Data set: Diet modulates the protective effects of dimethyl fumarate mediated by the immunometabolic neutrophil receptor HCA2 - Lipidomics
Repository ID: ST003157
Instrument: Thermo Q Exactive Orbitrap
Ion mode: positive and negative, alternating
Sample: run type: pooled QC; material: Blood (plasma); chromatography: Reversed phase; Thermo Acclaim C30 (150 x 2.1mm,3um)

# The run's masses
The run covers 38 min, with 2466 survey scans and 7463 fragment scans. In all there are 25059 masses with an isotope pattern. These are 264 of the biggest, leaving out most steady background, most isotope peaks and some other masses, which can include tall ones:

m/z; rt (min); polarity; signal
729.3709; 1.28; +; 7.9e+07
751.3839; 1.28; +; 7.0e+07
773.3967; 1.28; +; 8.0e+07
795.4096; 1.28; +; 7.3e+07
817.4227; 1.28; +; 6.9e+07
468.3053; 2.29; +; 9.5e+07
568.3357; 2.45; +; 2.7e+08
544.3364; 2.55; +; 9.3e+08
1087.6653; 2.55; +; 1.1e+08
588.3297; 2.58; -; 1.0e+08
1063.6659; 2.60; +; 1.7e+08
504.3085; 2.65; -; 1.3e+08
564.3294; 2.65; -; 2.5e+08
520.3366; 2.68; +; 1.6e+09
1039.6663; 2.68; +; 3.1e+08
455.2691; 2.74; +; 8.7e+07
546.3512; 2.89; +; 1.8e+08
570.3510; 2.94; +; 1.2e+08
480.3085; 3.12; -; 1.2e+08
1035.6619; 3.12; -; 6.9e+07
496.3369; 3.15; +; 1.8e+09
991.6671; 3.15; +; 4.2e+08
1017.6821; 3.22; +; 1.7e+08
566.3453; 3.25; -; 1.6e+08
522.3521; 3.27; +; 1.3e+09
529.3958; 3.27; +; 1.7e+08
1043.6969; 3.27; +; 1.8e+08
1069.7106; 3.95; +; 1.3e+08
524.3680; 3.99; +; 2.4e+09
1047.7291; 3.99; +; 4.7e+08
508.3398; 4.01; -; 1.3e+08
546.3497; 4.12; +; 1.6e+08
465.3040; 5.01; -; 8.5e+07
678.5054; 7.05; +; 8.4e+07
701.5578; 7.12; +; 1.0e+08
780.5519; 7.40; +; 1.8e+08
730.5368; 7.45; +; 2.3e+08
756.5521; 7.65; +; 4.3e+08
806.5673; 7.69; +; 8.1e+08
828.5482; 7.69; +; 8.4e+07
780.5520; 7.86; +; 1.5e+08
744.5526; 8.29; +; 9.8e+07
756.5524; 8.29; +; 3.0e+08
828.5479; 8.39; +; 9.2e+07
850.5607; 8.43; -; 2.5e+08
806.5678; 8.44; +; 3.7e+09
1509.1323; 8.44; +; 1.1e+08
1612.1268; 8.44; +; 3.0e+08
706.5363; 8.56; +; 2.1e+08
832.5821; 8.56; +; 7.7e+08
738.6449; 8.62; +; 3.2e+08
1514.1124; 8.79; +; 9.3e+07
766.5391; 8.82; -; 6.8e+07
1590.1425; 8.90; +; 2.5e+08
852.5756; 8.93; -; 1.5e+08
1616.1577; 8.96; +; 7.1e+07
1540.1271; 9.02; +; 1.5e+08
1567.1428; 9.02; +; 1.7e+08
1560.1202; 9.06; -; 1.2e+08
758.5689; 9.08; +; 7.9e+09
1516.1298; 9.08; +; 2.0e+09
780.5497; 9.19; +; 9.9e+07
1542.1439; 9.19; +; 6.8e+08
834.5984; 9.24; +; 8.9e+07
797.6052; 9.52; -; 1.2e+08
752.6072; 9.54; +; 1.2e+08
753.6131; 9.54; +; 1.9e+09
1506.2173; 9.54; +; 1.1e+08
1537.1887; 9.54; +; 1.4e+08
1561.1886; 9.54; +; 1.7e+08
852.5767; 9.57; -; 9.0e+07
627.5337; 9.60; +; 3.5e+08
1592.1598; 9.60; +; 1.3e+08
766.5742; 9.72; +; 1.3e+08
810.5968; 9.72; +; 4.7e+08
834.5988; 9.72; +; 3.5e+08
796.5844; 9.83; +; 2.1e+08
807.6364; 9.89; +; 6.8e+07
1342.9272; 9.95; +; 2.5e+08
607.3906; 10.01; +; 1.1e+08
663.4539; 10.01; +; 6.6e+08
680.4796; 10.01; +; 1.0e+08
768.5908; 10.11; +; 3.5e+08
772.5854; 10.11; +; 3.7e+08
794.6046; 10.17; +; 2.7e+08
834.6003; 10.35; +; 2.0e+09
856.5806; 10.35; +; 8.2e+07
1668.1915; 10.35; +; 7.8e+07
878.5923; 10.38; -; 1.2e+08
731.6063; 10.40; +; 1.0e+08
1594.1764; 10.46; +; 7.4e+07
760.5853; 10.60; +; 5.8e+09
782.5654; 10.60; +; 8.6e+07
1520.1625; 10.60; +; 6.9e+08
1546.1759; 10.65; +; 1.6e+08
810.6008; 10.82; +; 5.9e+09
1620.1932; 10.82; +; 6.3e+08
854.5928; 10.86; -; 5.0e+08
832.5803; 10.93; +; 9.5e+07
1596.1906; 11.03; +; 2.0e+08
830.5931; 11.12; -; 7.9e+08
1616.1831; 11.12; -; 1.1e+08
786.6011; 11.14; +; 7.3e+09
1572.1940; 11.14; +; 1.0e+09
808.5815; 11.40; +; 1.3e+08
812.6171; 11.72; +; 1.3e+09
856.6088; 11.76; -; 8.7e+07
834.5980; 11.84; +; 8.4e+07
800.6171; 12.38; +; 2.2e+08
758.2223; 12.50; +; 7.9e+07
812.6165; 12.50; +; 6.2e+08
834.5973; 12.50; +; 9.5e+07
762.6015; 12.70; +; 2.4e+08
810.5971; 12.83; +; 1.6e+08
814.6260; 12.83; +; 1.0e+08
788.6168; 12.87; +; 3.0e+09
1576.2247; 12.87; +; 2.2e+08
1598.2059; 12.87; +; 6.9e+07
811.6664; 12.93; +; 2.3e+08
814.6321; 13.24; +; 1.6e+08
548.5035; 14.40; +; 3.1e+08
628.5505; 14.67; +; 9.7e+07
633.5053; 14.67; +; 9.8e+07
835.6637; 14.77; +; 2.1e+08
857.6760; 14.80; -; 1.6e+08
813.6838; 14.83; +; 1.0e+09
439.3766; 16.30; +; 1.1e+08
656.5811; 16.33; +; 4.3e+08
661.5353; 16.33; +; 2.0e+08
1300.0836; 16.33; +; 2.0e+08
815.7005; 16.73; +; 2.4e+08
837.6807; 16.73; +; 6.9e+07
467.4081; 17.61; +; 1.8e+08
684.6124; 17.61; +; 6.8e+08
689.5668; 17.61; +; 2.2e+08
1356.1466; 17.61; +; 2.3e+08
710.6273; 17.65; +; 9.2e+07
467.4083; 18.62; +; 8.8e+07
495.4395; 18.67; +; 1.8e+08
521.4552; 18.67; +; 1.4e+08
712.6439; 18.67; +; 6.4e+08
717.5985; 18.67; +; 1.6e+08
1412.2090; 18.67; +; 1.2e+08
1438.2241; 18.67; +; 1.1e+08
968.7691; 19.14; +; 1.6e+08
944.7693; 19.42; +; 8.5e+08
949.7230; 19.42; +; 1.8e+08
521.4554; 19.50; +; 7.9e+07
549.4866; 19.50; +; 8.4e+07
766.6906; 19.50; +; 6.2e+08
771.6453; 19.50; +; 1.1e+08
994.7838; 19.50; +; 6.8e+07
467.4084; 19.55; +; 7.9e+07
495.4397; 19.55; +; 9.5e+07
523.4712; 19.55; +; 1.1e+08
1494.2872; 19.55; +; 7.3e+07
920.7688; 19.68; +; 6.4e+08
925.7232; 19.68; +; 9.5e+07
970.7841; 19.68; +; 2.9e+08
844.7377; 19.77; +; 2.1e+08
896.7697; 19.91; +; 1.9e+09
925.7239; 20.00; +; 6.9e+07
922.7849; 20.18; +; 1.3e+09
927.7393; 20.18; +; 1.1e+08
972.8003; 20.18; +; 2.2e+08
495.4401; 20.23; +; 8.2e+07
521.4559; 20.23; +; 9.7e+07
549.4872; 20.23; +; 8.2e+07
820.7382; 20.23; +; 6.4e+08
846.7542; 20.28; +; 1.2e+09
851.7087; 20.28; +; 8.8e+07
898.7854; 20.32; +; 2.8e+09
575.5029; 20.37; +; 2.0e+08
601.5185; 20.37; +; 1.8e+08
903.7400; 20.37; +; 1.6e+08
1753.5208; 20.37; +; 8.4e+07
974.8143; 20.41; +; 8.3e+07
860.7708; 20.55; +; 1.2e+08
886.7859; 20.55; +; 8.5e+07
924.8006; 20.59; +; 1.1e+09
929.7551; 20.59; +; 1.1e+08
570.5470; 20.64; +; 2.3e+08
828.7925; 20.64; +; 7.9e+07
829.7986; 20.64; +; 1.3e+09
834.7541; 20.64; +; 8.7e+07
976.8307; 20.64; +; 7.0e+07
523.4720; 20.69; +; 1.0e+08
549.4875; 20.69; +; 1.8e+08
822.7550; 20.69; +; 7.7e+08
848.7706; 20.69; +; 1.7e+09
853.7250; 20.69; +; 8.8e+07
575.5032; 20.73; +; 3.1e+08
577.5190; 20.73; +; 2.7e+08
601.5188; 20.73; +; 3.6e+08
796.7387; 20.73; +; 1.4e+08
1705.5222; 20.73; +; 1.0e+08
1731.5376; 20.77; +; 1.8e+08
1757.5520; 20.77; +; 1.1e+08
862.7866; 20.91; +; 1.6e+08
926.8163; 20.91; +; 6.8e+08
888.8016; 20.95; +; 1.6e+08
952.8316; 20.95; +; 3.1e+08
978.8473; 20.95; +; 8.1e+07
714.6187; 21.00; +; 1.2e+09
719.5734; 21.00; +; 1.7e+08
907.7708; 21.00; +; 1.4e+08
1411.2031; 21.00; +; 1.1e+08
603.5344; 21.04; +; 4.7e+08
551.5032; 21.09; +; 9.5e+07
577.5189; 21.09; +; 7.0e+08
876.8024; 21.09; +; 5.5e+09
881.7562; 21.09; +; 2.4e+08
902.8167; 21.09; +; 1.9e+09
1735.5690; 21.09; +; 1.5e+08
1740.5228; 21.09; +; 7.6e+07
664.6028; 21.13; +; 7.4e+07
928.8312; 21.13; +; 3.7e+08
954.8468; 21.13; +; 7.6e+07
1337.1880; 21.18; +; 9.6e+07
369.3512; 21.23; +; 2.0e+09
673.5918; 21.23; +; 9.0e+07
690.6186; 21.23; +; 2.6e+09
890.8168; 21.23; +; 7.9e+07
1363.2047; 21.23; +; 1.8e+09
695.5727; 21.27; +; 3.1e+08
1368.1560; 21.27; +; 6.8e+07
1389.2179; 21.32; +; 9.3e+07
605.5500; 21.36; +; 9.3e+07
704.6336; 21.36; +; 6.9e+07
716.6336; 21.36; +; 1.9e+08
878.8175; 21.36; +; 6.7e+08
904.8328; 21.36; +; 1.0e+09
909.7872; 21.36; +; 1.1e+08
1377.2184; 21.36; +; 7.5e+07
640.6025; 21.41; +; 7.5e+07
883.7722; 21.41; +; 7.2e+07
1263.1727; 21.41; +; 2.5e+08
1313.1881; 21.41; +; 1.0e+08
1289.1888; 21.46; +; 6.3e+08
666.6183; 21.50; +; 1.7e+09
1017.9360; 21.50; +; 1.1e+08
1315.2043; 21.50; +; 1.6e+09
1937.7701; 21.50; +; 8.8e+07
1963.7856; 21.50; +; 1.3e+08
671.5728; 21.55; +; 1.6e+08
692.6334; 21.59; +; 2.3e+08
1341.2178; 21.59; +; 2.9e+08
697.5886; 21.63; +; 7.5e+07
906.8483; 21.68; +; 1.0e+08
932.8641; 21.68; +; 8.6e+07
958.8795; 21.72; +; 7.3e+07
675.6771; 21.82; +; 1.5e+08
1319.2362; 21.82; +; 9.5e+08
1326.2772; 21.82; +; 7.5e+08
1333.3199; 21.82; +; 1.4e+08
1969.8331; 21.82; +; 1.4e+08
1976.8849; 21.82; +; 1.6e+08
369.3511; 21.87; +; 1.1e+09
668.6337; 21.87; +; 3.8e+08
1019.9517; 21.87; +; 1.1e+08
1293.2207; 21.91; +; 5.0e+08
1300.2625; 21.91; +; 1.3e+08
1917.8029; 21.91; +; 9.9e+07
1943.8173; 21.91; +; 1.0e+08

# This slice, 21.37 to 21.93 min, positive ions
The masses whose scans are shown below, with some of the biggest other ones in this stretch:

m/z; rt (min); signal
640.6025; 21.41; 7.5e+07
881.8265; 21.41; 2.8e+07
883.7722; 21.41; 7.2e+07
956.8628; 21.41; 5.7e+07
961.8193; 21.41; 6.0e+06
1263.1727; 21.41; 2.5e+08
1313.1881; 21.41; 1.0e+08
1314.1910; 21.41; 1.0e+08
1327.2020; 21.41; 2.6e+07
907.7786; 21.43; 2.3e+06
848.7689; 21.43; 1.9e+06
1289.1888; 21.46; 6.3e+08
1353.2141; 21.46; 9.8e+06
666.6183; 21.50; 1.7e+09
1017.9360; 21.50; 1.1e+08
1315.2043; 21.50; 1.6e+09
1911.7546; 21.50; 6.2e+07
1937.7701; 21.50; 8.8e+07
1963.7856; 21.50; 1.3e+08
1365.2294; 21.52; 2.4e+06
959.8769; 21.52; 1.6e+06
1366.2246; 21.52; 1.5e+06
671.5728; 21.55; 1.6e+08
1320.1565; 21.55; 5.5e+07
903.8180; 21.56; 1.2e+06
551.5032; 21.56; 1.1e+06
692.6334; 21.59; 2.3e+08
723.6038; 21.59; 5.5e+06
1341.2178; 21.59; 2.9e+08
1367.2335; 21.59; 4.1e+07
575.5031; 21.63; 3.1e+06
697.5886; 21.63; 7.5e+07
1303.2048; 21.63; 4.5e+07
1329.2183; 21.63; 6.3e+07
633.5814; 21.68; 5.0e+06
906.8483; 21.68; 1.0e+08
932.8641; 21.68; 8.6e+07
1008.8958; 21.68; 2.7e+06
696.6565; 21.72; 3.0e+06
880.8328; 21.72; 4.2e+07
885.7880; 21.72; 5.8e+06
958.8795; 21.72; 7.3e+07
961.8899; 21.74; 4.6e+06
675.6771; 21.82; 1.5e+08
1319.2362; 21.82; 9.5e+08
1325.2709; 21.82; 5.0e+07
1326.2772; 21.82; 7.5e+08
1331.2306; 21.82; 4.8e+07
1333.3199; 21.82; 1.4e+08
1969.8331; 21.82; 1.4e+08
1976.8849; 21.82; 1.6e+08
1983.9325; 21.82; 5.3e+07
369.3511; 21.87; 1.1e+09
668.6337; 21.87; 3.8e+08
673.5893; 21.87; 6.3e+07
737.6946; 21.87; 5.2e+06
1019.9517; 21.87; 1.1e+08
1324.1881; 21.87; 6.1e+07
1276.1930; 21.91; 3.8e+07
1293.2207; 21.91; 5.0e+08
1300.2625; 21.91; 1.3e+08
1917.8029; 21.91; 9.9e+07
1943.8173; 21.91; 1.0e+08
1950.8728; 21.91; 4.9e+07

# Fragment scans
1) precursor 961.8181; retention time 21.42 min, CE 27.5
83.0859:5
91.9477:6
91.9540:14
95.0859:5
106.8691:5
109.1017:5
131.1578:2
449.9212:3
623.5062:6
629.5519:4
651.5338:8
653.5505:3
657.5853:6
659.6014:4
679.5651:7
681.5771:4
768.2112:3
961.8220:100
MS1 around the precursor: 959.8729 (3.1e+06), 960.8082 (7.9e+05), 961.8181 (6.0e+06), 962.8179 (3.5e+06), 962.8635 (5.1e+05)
Best ion formula, uncertain: C61H110NaO6+. Estimated probability 0.76. Likely class: Glycerolipids. A better scan would help confirm this.
Fragment ions:
83.0859 = C6H11+
95.0859 = C7H11+
109.1017 = C8H13+
681.5771 = C43H78NaO4+
961.8220 = C61H110NaO6+ precursor

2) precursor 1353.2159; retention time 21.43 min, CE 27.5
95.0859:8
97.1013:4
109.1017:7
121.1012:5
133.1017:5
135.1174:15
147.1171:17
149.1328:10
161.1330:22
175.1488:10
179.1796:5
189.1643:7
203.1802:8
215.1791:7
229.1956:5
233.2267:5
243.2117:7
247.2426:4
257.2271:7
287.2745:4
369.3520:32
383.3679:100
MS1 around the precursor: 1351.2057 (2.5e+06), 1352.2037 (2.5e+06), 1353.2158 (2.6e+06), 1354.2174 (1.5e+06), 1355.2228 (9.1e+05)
Small ions: 161.1330 C12H17+, 149.1328 C11H17+, 147.1171 C11H15+, 135.1174 C10H15+, 121.1012 C9H13+, 109.1017 C8H13+, 95.0859 C7H11+. No formula scored well. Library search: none.

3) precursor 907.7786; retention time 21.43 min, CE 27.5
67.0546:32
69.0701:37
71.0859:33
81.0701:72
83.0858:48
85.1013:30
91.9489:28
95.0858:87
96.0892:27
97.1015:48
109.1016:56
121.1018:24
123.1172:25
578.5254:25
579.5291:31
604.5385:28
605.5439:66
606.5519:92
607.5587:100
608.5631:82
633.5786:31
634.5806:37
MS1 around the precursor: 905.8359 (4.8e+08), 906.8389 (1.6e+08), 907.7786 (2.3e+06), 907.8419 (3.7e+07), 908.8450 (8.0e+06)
Best ion formula, uncertain: C57H104NaO6+. A better scan would help confirm this. Estimated probability 0.71. The spectrum may be mixed.
Fragment ions:
67.0546 = C5H7+
69.0701 = C5H9+
71.0859 = C5H11+
81.0701 = C6H9+
83.0858 = C6H11+
85.1013 = C6H13+
95.0858 = C7H11+
97.1015 = C7H13+
109.1016 = C8H13+
121.1018 = C9H13+
123.1172 = C9H15+
633.5786 = C39H78NaO4+

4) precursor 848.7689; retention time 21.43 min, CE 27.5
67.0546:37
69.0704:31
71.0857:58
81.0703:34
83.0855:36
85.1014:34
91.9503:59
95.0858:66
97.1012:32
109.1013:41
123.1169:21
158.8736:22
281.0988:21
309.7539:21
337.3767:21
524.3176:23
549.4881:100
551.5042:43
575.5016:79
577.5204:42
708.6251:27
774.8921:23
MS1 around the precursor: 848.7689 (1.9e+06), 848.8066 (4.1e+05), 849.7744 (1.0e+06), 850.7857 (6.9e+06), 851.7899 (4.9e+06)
Ion formula C53H102NO6+; adduct and structure open. Estimated probability 0.97. Likely class: Glycerolipids.
Fragment ions:
67.0546 = C5H7+
69.0704 = C5H9+
71.0857 = C5H11+
81.0703 = C6H9+
83.0855 = C6H11+
85.1014 = C6H13+
95.0858 = C7H11+
97.1012 = C7H13+
109.1013 = C8H13+
123.1169 = C9H15+
549.4881 = C35H65O4+
551.5042 = C35H67O4+
575.5016 = C37H67O4+
577.5204 = C37H69O4+

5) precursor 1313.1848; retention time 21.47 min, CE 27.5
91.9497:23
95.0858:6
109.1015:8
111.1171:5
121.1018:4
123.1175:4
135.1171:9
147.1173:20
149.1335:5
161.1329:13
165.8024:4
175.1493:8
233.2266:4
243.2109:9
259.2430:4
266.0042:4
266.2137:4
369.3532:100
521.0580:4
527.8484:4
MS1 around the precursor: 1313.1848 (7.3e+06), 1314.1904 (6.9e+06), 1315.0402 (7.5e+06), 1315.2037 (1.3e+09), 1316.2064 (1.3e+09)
Small ions: 161.1329 C12H17+, 149.1335 C11H17+, 147.1173 C11H15+, 135.1171 C10H15+, 109.1015 C8H13+, 95.0858 C7H11+. No formula scored well. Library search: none.

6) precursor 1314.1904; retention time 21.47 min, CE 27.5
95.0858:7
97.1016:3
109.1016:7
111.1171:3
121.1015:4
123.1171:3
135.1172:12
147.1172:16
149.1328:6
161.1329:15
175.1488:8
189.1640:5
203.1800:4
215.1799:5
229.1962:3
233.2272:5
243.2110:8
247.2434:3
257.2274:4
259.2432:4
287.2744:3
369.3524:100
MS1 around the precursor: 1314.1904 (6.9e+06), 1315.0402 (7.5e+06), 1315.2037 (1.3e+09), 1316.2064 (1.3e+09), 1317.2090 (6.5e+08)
Small ions: 161.1329 C12H17+, 149.1328 C11H17+, 147.1172 C11H15+, 135.1172 C10H15+, 109.1016 C8H13+, 95.0858 C7H11+. No formula scored well. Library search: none.

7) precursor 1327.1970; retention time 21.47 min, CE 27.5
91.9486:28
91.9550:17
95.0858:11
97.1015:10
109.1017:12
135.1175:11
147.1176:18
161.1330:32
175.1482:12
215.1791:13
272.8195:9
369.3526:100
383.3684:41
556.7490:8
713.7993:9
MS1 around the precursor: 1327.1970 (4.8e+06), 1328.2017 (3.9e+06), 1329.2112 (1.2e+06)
Small ions: 161.1330 C12H17+, 147.1176 C11H15+, 135.1175 C10H15+, 109.1017 C8H13+, 97.1015 C7H13+, 95.0858 C7H11+. No formula scored well. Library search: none.

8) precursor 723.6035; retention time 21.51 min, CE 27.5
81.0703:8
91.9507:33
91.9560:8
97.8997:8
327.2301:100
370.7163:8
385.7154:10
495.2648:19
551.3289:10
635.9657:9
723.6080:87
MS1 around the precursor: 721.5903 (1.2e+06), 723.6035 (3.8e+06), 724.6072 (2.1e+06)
[M+Na]+ of C49H80O2; probably SE 29:1/20:4, CCC=CCC=CCC=CCC=CCCCCCCC(=O)OC1CCC2(C)C(=CCC3C2CCC2(C)C(C(C)CCC(CC)C(C)C)CCC32)C1 or a near isomer. Estimated probability 0.71.
Fragment ions:
81.0703 = C6H9+
327.2301 = C20H32NaO2+
723.6080 = C49H80NaO2+ precursor

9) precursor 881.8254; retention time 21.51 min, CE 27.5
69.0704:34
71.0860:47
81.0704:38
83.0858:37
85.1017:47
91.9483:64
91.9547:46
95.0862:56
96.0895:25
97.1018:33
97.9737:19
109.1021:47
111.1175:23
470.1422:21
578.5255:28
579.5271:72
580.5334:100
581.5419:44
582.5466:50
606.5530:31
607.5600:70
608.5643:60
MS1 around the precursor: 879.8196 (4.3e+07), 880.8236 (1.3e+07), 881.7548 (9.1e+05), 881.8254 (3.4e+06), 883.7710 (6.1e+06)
Best ion formula, uncertain: C54H109N2O6+. This ion alone may not settle the call. Estimated probability 0.87.
Fragment ions:
69.0704 = C5H9+
71.0860 = C5H11+
81.0704 = C6H9+
83.0858 = C6H11+
85.1017 = C6H13+
95.0862 = C7H11+
97.1018 = C7H13+
109.1021 = C8H13+
111.1175 = C8H15+
580.5334 = C36H70NO4+
582.5466 = C36H72NO4+
608.5643 = C38H74NO4+

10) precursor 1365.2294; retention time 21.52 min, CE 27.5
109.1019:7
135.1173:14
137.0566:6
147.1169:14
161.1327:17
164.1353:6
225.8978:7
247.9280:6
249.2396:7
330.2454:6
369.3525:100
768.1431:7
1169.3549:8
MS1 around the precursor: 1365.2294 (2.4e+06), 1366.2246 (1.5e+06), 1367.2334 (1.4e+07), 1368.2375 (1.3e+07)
Small ions: 161.1327 C12H17+, 147.1169 C11H15+, 135.1173 C10H15+, 109.1019 C8H13+. No formula scored well. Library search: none.

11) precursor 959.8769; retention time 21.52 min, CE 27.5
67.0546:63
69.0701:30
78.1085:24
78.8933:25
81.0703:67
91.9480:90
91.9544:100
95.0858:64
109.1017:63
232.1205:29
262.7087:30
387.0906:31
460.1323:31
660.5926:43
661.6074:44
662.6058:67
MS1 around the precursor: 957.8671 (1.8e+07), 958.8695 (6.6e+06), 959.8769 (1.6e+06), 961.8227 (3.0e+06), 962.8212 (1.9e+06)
Best ion formula, uncertain: C60H115N2O6+. A better scan would help confirm this. Estimated probability 0.70.
Fragment ions:
67.0546 = C5H7+
69.0701 = C5H9+
81.0703 = C6H9+
95.0858 = C7H11+
109.1017 = C8H13+
232.1205 = C13H16N2O2+•
660.5926 = C42H78NO4+
661.6074 = C38H81N2O6+
662.6058 = C42H80NO4+

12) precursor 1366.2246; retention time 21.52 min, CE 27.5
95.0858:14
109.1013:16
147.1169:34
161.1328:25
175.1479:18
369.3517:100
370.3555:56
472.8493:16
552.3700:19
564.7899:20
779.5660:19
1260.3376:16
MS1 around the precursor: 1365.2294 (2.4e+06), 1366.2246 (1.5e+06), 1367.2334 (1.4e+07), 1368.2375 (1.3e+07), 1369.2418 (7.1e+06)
Small ions: 161.1328 C12H17+, 147.1169 C11H15+, 109.1013 C8H13+, 95.0858 C7H11+. No formula scored well. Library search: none.

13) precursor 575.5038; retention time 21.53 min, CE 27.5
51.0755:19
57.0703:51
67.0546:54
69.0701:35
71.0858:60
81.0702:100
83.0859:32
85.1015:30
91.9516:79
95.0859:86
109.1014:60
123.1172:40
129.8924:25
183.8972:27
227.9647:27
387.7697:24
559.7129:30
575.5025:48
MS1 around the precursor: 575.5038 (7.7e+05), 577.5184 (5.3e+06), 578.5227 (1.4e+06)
Best ion formula, uncertain: C37H67O4+. The call may need more than this one scan. Estimated probability 0.60.
Fragment ions:
57.0703 = C4H9+
67.0546 = C5H7+
69.0701 = C5H9+
71.0858 = C5H11+
81.0702 = C6H9+
83.0859 = C6H11+
85.1015 = C6H13+
95.0859 = C7H11+
109.1014 = C8H13+
123.1172 = C9H15+
575.5025 = C37H67O4+ precursor

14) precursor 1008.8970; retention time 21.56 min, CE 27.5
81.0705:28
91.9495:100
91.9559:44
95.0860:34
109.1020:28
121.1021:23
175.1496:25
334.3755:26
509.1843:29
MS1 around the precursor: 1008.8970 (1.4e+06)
Best ion formula, uncertain: C65H118NO6+. Some main peaks are unassigned, so the spectrum may be mixed.

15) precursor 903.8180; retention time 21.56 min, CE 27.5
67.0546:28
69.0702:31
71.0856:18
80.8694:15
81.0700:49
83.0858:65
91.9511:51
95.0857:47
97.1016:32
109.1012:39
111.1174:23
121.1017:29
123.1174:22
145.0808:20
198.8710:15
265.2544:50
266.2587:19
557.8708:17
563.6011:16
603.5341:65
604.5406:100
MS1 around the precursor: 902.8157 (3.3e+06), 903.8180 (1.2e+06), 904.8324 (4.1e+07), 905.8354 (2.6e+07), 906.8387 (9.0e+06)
Best ion formula, uncertain: C57H108NO6+.

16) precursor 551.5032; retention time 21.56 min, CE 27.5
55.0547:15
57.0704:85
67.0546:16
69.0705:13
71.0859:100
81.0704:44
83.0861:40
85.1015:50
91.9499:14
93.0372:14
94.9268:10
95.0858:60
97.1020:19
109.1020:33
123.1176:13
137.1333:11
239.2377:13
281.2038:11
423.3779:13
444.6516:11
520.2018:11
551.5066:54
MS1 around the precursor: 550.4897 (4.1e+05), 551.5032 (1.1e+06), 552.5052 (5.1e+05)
Best ion formula, uncertain: C35H67O4+.
Fragment ions:
55.0547 = C4H7+
57.0704 = C4H9+
67.0546 = C5H7+
69.0705 = C5H9+
71.0859 = C5H11+
81.0704 = C6H9+
83.0861 = C6H11+
85.1015 = C6H13+
95.0858 = C7H11+
97.1020 = C7H13+
109.1020 = C8H13+
123.1176 = C9H15+
137.1333 = C10H17+
239.2377 = C16H31O+
551.5066 = C35H67O4+ precursor

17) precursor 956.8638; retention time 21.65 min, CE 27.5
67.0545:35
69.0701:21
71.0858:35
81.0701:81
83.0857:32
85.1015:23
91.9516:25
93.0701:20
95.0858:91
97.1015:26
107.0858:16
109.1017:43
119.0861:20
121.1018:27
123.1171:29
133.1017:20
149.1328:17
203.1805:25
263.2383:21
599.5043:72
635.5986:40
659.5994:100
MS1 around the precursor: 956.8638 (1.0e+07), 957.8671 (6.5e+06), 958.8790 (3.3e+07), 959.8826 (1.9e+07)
Level 3: TG 58:4 | C61H110O6 | [M+NH4]+.
Fragment ions:
67.0545 = C5H7+
69.0701 = C5H9+
71.0858 = C5H11+
81.0701 = C6H9+
83.0857 = C6H11+
85.1015 = C6H13+
93.0701 = C7H9+
95.0858 = C7H11+
97.1015 = C7H13+
107.0858 = C8H11+
109.1017 = C8H13+
119.0861 = C9H11+
121.1018 = C9H13+
123.1171 = C9H15+
133.1017 = C10H13+
149.1328 = C11H17+
203.1805 = C15H23+
263.2383 = C18H31O+
599.5043 = C39H67O4+
635.5986 = C41H79O4+
659.5994 = C43H79O4+

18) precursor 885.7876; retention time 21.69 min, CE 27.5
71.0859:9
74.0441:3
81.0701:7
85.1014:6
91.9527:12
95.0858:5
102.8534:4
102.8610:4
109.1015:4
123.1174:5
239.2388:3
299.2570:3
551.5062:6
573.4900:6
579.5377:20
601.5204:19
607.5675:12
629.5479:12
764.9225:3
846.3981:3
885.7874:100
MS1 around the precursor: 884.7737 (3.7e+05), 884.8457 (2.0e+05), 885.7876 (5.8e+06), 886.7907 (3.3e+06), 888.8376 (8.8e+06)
Best ion formula, uncertain: C55H106NaO6+.
Fragment ions:
71.0859 = C5H11+
81.0701 = C6H9+
85.1014 = C6H13+
95.0858 = C7H11+
109.1015 = C8H13+
123.1174 = C9H15+
239.2388 = C16H31O+
299.2570 = C18H35O3+
573.4900 = C35H66NaO4+
601.5204 = C37H70NaO4+
629.5479 = C39H74NaO4+
885.7874 = C55H106NaO6+ precursor

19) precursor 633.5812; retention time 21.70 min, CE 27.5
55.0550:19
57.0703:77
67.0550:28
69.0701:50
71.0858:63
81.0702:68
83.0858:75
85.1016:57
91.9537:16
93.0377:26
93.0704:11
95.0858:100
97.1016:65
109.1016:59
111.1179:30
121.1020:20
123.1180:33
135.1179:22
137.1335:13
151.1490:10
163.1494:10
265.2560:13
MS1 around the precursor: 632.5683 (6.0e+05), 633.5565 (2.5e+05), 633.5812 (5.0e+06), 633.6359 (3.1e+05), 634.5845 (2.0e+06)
Ion formula C41H77O4+; adduct and structure open. Estimated probability 0.93. Likely class: Glycerolipids.
Fragment ions:
55.0550 = C4H7+
57.0703 = C4H9+
67.0550 = C5H7+
69.0701 = C5H9+
71.0858 = C5H11+
81.0702 = C6H9+
83.0858 = C6H11+
85.1016 = C6H13+
93.0704 = C7H9+
95.0858 = C7H11+
97.1016 = C7H13+
109.1016 = C8H13+
111.1179 = C8H15+
121.1020 = C9H13+
123.1180 = C9H15+
135.1179 = C10H15+
137.1335 = C10H17+
151.1490 = C11H19+
163.1494 = C12H19+

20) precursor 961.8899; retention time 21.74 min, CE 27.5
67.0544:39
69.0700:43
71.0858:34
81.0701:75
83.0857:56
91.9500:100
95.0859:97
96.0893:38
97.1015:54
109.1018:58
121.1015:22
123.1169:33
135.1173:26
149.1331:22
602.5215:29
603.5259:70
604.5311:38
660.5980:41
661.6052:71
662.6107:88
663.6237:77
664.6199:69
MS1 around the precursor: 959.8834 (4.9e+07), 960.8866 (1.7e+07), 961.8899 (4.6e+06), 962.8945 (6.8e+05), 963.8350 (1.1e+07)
Best ion formula, uncertain: C61H118NO6+. Estimated probability 0.89. Likely class: Glycerolipids. What was isolated is the M+1 isotope of that ion.

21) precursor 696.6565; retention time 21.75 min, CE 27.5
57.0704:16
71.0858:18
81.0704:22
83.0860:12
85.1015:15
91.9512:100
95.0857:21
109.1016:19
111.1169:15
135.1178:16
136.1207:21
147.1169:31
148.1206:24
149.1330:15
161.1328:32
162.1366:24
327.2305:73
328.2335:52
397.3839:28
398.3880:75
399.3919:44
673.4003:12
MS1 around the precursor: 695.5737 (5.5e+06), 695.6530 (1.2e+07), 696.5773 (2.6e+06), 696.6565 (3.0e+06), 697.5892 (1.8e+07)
Best ion formula, uncertain: C47H84NO2+. What was isolated is the M+2 isotope of that ion.

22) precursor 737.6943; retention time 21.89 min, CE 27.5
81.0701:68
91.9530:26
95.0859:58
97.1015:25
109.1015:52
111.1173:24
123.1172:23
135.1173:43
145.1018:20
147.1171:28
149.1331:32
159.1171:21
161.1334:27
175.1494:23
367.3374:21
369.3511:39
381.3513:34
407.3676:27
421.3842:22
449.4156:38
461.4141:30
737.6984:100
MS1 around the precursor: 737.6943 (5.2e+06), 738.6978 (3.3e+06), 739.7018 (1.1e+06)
Possibly a dimer of the ion at 369.3511. Small ions: 161.1334 C12H17+, 159.1171 C12H15+, 149.1331 C11H17+, 147.1171 C11H15+, 145.1018 C11H13+, 135.1173 C10H15+, 123.1172 C9H15+, 111.1173 C8H15+, 109.1015 C8H13+, 97.1015 C7H13+, 95.0859 C7H11+, 81.0701 C6H9+. Tentative formulas, best first: C54H89+ 0.45; C49H89N2O2+ 0.19; C47H94O3P+ 0.09. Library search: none.

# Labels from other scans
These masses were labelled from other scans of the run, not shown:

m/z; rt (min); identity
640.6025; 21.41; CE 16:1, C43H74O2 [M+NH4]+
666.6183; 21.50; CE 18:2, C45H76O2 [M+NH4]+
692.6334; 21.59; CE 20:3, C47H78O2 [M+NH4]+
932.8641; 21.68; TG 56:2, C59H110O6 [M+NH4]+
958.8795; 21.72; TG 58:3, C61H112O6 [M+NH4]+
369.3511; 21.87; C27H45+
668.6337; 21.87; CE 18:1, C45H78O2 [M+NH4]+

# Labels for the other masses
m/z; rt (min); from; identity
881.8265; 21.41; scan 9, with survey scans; probably an isotope peak of 878.8175, and not the ion that its scan alone suggests
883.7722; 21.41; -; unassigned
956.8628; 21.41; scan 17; TG 58:4, C61H110O6 [M+NH4]+
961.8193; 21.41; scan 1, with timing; probably [M+Na]+ of the molecule that gives 956.8628 (TG 58:4)
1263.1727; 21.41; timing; probably [2M+NH4]+ of the molecule that gives 640.6025 (CE 16:1)
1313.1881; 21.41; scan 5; unassigned
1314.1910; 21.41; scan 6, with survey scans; probably an isotope peak of 1313.1881
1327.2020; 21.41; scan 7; unassigned
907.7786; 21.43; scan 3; tentatively C57H104NaO6+ (the spectrum may be mixed)
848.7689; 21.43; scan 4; C53H102NO6+
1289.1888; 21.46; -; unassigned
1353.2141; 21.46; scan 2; unassigned
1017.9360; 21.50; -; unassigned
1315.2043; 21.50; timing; probably [2M+NH4]+ of the molecule that gives 666.6183 (CE 18:2)
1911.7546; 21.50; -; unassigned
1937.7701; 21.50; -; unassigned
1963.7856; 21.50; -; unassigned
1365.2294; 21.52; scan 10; unassigned
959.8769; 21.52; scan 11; tentatively C60H115N2O6+
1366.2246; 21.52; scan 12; unassigned
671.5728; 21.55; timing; probably [M+Na]+ of the molecule that gives 666.6183 (CE 18:2)
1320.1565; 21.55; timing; probably [2M+Na]+ of the molecule that gives 666.6183 (CE 18:2)
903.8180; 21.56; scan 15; perhaps an isotope peak of C57H108NO6+
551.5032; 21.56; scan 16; tentatively C35H67O4+
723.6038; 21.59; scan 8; likely SE 29:1/20:4 or an isomer, C49H80O2 [M+Na]+
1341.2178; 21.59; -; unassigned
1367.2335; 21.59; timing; probably [2M+NH4]+ of the molecule that gives 692.6334 (CE 20:3)
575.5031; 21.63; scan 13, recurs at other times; tentatively C37H67O4+ (perhaps background, or a peak's tail)
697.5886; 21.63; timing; probably [M+Na]+ of the molecule that gives 692.6334 (CE 20:3)
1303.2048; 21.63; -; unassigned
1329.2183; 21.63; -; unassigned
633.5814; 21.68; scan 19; C41H77O4+
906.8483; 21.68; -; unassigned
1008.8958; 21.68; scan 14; tentatively C65H118NO6+ (the spectrum may be mixed)
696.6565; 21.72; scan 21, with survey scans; probably an isotope peak of 694.6492
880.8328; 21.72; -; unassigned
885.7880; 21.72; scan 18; tentatively C55H106NaO6+
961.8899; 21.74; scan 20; perhaps an isotope peak of C61H118NO6+
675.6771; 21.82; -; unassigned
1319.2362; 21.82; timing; probably [2M+NH4]+ of the molecule that gives 668.6337 (CE 18:1)
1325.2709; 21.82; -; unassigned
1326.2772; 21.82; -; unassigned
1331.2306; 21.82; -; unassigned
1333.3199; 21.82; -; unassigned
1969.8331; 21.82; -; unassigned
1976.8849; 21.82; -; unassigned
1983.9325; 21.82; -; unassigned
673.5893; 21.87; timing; probably [M+Na]+ of the molecule that gives 668.6337 (CE 18:1)
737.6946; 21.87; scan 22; unassigned
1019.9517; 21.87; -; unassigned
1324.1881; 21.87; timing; probably [2M+Na]+ of the molecule that gives 668.6337 (CE 18:1)
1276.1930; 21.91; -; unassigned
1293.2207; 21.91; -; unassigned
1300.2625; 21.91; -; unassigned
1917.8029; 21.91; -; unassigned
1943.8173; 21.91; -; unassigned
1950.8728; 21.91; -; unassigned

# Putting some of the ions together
- At 21.41 min, 2 masses probably come from one molecule, TG 58:4 (C61H110O6): 956.8628 [M+NH4]+ and 961.8193 [M+Na]+.
- At 21.41 min, 2 masses probably come from one molecule, CE 16:1 (C43H74O2): 640.6025 [M+NH4]+ and 1263.1727 [2M+NH4]+.
- At 21.50 min, 4 masses probably come from one molecule, CE 18:2 (C45H76O2): 666.6183 [M+NH4]+, 671.5728 [M+Na]+, 1320.1565 [2M+Na]+ and 1315.2043 [2M+NH4]+.
- At 21.59 min, 3 masses probably come from one molecule, CE 20:3 (C47H78O2): 692.6334 [M+NH4]+, 697.5886 [M+Na]+ and 1367.2335 [2M+NH4]+.
- At 21.87 min, 4 masses probably come from one molecule, CE 18:1 (C45H78O2): 668.6337 [M+NH4]+, 673.5893 [M+Na]+, 1324.1881 [2M+Na]+ and 1319.2362 [2M+NH4]+.